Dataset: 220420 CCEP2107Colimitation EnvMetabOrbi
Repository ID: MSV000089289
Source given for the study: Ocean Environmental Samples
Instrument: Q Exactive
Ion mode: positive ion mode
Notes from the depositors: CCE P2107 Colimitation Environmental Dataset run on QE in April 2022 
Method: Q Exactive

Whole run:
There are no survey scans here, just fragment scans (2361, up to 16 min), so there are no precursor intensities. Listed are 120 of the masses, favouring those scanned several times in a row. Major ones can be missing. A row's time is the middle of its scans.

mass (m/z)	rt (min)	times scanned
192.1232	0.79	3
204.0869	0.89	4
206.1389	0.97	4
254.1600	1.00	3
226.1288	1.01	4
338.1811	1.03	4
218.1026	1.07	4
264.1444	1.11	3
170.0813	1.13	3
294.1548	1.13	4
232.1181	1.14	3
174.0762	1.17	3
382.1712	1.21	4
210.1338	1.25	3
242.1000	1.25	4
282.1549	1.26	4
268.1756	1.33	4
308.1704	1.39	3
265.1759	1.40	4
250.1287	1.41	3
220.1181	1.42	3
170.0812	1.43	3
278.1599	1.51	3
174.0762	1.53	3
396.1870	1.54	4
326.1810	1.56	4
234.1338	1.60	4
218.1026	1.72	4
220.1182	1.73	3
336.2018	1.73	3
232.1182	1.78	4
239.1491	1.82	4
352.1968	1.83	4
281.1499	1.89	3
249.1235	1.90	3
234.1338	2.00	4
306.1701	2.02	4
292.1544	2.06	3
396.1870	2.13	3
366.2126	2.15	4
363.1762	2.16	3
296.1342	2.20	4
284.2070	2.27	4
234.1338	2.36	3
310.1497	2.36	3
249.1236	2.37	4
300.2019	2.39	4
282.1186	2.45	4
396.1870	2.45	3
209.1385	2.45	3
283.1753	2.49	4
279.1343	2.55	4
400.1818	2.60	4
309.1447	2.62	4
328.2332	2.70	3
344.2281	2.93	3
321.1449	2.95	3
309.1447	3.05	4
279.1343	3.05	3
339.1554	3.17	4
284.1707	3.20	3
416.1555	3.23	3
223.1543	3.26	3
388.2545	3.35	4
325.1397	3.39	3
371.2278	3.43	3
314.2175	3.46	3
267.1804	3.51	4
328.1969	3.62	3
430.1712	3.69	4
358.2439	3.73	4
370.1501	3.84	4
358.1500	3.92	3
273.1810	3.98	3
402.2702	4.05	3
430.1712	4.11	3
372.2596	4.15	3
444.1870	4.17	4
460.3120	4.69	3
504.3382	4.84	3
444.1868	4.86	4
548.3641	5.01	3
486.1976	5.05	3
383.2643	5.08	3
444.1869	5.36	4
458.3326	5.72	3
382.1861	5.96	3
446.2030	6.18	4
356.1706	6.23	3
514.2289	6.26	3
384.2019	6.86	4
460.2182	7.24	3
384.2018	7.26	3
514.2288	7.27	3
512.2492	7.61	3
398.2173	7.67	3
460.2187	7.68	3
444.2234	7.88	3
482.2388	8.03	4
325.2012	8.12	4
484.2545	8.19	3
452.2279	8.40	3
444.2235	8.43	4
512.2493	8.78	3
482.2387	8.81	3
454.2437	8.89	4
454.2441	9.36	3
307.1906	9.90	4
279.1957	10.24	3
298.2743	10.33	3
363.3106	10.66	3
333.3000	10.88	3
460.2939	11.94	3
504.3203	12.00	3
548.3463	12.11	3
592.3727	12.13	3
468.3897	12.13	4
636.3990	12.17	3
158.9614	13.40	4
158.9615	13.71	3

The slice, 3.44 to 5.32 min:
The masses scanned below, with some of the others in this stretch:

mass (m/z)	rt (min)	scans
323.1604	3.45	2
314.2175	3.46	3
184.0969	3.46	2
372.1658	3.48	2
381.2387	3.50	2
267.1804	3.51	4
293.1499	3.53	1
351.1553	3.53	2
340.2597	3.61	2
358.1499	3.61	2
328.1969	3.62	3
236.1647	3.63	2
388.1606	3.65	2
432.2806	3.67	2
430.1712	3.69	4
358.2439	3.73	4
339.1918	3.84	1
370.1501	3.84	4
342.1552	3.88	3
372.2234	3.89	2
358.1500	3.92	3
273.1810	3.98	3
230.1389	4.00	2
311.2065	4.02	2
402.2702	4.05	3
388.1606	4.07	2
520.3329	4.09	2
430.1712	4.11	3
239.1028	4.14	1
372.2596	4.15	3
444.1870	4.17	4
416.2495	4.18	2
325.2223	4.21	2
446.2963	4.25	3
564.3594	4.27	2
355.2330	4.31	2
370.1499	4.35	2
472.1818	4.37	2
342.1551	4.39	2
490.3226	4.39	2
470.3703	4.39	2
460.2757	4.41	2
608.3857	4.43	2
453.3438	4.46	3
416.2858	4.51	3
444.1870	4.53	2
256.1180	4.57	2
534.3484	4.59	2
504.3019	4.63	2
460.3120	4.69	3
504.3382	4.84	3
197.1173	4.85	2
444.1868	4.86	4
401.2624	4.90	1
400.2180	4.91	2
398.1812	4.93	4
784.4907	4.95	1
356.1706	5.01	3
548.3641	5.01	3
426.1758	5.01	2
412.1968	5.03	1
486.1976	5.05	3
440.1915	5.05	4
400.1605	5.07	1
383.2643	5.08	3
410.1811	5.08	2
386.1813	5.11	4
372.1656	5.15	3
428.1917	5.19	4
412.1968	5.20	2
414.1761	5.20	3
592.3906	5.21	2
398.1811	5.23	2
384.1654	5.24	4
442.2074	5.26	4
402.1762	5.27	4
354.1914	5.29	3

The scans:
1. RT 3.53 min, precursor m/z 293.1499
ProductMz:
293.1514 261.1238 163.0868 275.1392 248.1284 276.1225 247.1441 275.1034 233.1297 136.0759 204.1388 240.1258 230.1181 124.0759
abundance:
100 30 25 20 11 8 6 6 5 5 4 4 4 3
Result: Composition C15H21N2O4+; not identified further. Confidence 0.99.

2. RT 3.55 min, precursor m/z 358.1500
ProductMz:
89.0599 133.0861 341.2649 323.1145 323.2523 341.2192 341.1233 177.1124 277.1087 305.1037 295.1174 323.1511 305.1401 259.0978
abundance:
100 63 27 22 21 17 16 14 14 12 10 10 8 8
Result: C16H24NO8+; most likely C16H20O8 as [M+NH4]+. No structure assigned. Confidence 0.99.

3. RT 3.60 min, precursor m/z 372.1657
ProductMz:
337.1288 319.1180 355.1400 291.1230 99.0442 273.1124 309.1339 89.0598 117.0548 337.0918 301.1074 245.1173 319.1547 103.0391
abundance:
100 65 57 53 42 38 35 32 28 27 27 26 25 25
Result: C17H26NO8+; most likely C17H22O8 as [M+NH4]+. No structure assigned. Confidence 0.99.

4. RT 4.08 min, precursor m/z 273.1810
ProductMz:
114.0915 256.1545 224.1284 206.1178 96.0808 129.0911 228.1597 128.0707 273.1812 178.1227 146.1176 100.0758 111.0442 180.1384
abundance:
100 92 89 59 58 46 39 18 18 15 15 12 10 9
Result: C13H25N2O4+; most likely C13H24N2O4 as [M+H]+. No structure assigned. Confidence 0.97.
Possible structures for C13H24N2O4 [M+H]+ (probability):
COC(=O)CCCCCNC(=O)CCCCC(N)=O (in silico) 0.19
something else 0.81

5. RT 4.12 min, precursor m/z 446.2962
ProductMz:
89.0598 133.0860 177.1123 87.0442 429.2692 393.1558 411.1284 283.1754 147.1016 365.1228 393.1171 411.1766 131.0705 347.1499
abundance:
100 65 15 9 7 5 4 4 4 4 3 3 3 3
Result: C19H44NO10+; most likely C19H40O10 as [M+NH4]+. No structure assigned. Confidence 0.99. Class: Organooxygen compounds.
Possible structures for C19H40O10 [M+NH4]+ (probability):
nonaethylene glycol monomethyl ether, COCCOCCOCCOCCOCCOCCOCCOCCOCCO 0.12
CC(O)COCCOCCOCCOCCOCCOCCOCCOCCO 0.03
something else 0.85

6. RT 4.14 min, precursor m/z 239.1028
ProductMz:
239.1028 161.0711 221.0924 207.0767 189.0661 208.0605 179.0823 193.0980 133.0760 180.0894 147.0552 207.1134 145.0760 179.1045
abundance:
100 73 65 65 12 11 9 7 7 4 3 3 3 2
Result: C11H15N2O4+; most likely C11H14N2O4 as [M+H]+. No structure assigned. Confidence 0.99.
Possible structures for C11H14N2O4 [M+H]+ (probability):
3-[5-(3-methoxy-3-oxopropyl)pyrazin-2-yl]propanoic acid, COC(=O)CCc1cnc(CCC(=O)O)cn1 0.18
something else 0.82

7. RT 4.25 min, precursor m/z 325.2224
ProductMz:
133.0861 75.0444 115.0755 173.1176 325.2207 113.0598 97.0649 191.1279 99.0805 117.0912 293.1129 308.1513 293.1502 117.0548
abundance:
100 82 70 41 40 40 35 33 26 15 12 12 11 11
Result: C15H33O7+; most likely C15H32O7 as [M+H]+. No structure assigned. Confidence 0.96.

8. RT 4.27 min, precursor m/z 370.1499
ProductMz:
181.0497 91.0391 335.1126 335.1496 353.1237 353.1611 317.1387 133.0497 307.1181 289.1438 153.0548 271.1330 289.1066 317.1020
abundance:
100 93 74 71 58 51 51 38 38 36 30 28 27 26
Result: Composition C17H24NO8+; not identified further. Confidence 0.99.

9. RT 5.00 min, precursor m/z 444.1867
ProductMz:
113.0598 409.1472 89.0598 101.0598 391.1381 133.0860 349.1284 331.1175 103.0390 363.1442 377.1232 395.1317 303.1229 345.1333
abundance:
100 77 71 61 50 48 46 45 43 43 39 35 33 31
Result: C20H30NO10+; most likely C20H26O10 as [M+NH4]+. No structure assigned. Confidence 0.97.

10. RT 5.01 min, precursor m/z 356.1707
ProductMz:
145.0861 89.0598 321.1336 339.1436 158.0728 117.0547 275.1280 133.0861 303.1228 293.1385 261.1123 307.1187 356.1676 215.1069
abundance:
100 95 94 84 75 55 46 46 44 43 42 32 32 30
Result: Composition C17H26NO7+; not identified further. Confidence 1.00.

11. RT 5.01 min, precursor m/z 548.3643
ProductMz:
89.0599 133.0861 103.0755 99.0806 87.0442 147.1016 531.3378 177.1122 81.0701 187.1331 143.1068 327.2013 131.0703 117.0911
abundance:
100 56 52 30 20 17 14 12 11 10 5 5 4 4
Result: C24H54NO12+; most likely C24H50O12 as [M+NH4]+. No structure assigned. Confidence 0.96.

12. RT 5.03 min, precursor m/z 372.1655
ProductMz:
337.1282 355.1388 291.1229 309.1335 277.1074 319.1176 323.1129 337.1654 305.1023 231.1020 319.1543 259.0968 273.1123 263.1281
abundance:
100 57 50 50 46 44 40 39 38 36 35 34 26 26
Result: C17H26NO8+; most likely C17H22O8 as [M+NH4]+. No structure assigned. Confidence 0.99.

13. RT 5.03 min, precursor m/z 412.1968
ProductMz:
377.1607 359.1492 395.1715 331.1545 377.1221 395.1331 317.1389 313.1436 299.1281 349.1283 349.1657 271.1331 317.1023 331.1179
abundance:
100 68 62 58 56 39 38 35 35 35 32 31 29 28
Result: C20H30NO8+; most likely C20H26O8 as [M+NH4]+. No structure assigned. Confidence 0.99.

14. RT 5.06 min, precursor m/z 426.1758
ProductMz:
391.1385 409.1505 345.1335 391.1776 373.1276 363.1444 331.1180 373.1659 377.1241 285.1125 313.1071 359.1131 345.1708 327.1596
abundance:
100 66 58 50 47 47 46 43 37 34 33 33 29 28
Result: C20H28NO9+; most likely C20H24O9 as [M+NH4]+. No structure assigned. Confidence 0.98.

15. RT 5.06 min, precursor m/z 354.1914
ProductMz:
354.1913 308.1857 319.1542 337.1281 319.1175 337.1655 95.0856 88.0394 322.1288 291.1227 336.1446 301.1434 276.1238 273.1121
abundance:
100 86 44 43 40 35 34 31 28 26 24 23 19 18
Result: C18H28NO6+; most likely C18H27NO6 as [M+H]+. No structure assigned. Confidence 0.90. Class: Carboxylic acids and derivatives.

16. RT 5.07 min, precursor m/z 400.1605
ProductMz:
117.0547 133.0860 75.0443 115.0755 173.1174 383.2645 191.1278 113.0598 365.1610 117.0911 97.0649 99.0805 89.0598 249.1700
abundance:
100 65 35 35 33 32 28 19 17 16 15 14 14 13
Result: C18H26NO9+; most likely C18H22O9 as [M+NH4]+. No structure assigned. Confidence 0.99.

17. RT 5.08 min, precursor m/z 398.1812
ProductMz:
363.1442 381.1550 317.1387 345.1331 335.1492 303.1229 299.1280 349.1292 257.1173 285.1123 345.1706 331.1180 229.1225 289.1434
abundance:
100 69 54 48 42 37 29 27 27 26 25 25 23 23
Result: C19H28NO8+; most likely C19H24O8 as [M+NH4]+. No structure assigned. Confidence 0.96.

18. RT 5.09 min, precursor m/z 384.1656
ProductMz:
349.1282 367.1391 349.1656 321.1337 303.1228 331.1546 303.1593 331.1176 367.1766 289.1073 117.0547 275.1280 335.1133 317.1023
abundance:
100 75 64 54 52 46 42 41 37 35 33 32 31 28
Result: Composition C18H26NO8+; not identified further. Confidence 1.00.

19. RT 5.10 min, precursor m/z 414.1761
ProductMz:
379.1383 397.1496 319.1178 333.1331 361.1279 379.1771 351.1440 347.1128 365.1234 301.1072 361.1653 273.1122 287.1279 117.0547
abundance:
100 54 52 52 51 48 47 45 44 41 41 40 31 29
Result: C19H28NO9+; most likely C19H24O9 as [M+NH4]+. No structure assigned. Confidence 0.99.

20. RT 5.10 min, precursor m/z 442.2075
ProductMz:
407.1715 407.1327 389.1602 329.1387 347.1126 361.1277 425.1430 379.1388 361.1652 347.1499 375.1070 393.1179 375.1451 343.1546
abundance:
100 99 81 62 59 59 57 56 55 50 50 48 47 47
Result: C21H32NO9+; most likely C21H28O9 as [M+NH4]+. No structure assigned. Confidence 0.98.

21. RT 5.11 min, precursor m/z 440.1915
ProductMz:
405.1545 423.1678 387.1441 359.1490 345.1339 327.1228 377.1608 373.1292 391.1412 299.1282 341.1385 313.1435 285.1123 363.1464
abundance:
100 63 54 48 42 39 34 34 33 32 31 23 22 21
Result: C21H30NO9+; most likely C21H26O9 as [M+NH4]+. No structure assigned. Confidence 0.93.

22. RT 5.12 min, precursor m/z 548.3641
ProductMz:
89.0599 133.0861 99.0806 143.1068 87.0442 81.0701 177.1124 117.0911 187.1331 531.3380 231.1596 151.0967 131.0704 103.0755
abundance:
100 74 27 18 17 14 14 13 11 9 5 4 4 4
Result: C24H54NO12+; most likely C24H50O12 as [M+NH4]+. No structure assigned. Confidence 0.99. Class: Organooxygen compounds.

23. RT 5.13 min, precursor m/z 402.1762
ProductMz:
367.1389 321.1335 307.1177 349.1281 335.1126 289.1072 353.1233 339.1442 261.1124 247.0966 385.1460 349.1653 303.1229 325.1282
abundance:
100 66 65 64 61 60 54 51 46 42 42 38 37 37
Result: C18H28NO9+; most likely C18H24O9 as [M+NH4]+. No structure assigned. Confidence 0.99.

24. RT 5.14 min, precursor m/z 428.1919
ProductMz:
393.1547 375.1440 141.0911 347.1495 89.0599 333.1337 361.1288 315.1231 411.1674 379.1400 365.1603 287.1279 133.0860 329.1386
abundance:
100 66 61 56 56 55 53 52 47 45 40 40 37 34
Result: C20H30NO9+; most likely C20H26O9 as [M+NH4]+. No structure assigned. Confidence 0.96.

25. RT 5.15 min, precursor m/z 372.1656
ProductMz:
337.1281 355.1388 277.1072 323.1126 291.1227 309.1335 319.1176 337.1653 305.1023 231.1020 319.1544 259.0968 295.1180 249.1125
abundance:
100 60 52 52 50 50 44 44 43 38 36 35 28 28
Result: C17H26NO8+; most likely C17H22O8 as [M+NH4]+. No structure assigned. Confidence 0.99.

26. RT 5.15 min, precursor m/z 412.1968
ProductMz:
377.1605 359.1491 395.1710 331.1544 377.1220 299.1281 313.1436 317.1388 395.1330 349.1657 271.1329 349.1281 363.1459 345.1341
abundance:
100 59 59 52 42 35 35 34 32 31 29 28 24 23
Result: C20H30NO8+; most likely C20H26O8 as [M+NH4]+. No structure assigned. Confidence 0.99.

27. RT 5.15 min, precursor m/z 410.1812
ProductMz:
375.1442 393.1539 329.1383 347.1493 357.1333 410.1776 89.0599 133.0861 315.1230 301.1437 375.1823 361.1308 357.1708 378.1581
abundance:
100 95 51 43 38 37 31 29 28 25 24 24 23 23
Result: Composition C20H28NO8+; not identified further. Confidence 1.00.

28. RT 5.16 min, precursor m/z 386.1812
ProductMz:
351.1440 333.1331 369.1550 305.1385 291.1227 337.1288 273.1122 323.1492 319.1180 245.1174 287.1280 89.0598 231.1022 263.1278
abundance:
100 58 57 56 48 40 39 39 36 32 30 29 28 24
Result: C18H28NO8+; most likely C18H24O8 as [M+NH4]+. No structure assigned. Confidence 0.99.

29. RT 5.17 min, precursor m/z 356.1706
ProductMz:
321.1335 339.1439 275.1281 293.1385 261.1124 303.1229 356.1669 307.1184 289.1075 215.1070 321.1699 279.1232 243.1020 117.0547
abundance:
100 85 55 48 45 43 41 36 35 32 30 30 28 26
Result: Composition C17H26NO7+; not identified further. Confidence 1.00.

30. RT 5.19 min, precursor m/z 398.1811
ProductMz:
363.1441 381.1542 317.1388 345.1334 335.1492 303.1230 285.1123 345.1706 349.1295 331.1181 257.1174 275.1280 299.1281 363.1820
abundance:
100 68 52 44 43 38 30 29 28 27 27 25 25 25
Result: Composition C19H28NO8+; not identified further. Confidence 1.00.

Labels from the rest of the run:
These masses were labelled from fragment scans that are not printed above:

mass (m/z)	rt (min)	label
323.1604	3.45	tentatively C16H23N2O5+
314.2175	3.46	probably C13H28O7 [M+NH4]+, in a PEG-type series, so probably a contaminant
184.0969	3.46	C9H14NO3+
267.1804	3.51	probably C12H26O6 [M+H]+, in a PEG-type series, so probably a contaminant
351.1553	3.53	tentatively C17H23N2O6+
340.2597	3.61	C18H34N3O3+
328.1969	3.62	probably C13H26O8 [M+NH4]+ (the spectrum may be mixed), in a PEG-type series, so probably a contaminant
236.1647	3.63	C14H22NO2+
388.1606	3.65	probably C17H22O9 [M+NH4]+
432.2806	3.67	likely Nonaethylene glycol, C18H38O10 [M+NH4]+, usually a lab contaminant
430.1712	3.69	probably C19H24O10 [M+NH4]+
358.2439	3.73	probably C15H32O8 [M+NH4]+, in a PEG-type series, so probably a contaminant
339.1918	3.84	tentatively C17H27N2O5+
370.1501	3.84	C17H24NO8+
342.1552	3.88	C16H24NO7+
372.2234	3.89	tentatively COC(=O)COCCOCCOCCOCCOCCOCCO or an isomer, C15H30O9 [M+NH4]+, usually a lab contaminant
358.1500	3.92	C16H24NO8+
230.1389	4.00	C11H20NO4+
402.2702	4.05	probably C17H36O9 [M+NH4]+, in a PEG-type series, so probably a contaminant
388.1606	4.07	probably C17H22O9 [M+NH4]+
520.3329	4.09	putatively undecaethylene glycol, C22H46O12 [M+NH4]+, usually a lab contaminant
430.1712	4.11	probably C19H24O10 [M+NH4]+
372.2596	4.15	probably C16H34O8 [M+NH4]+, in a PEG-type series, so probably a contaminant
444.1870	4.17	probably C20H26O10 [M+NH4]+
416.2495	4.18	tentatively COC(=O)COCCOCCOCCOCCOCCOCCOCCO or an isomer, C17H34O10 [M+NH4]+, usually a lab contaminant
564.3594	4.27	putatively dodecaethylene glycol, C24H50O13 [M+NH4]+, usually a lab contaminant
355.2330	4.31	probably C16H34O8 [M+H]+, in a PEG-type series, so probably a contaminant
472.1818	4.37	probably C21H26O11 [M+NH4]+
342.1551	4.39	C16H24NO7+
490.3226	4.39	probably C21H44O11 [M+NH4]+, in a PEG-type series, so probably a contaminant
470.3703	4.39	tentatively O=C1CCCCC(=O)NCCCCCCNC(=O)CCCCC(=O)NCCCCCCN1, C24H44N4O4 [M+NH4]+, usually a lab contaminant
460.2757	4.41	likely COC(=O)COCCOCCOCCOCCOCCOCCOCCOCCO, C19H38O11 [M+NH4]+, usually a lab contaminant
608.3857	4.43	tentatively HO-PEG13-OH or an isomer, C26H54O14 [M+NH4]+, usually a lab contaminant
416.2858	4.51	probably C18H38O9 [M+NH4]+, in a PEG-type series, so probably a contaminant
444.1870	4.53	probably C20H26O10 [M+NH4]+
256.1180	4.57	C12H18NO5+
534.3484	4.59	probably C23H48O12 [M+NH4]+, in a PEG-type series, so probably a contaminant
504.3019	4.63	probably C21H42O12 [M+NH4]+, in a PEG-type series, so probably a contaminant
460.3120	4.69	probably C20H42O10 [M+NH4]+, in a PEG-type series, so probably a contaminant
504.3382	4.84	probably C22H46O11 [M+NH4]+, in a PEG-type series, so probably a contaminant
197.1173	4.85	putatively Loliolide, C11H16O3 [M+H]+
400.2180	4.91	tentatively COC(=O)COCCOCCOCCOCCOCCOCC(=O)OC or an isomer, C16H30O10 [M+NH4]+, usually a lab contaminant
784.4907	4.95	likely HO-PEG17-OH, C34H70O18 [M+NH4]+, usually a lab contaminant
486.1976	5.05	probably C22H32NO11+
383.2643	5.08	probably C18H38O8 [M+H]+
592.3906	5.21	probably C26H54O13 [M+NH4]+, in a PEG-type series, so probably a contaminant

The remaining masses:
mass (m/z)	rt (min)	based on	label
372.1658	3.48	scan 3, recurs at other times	probably C17H22O8 [M+NH4]+ (perhaps background, or a peak's tail)
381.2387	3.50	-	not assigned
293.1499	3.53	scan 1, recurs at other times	C15H21N2O4+ (perhaps background, or a peak's tail)
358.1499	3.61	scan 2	probably C16H20O8 [M+NH4]+
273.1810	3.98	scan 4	probably C13H24N2O4 [M+H]+
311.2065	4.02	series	probably an ethoxylated polymer, one of a series with steps of C2H4O
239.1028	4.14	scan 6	probably C11H14N2O4 [M+H]+
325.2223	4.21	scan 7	probably C15H32O7 [M+H]+
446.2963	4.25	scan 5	probably C19H40O10 [M+NH4]+, in a PEG-type series, so probably a contaminant
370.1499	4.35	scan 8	C17H24NO8+
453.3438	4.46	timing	probably [M+H]+ of the molecule that gives 470.3703 (tentatively O=C1CCCCC(=O)NCCCCCCNC(=O)CCCCC(=O)NCCCCCCN1), usually a lab contaminant
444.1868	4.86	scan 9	probably C20H26O10 [M+NH4]+
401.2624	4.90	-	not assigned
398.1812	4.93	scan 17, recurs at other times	probably C19H24O8 [M+NH4]+ (perhaps background, or a peak's tail)
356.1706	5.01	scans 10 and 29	C17H26NO7+
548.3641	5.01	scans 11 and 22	probably C24H50O12 [M+NH4]+, in a PEG-type series, so probably a contaminant
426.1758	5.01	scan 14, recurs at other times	probably C20H24O9 [M+NH4]+ (perhaps background, or a peak's tail)
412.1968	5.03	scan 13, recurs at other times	probably C20H26O8 [M+NH4]+ (perhaps background, or a peak's tail)
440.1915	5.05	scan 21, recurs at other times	probably C21H26O9 [M+NH4]+ (perhaps background, or a peak's tail)
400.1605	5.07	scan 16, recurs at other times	probably C18H22O9 [M+NH4]+ (perhaps background, or a peak's tail)
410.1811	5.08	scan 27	C20H28NO8+
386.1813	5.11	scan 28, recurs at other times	probably C18H24O8 [M+NH4]+ (perhaps background, or a peak's tail)
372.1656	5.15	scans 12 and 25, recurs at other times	probably C17H22O8 [M+NH4]+ (perhaps background, or a peak's tail)
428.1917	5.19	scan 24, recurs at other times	probably C20H26O9 [M+NH4]+ (perhaps background, or a peak's tail)
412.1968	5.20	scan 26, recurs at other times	probably C20H26O8 [M+NH4]+ (perhaps background, or a peak's tail)
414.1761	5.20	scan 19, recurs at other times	probably C19H24O9 [M+NH4]+ (perhaps background, or a peak's tail)
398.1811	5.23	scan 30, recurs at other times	C19H28NO8+ (perhaps background, or a peak's tail)
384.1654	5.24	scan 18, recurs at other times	C18H26NO8+ (perhaps background, or a peak's tail)
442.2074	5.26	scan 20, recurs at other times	probably C21H28O9 [M+NH4]+ (perhaps background, or a peak's tail)
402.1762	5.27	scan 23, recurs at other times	probably C18H24O9 [M+NH4]+ (perhaps background, or a peak's tail)
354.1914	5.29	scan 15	probably C18H27NO6 [M+H]+

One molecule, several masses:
- At 4.39 min, 2 masses probably come from one molecule, tentatively O=C1CCCCC(=O)NCCCCCCNC(=O)CCCCC(=O)NCCCCCCN1 (C24H44N4O4), usually a lab contaminant: 470.3703 [M+NH4]+ and 453.3438 [M+H]+.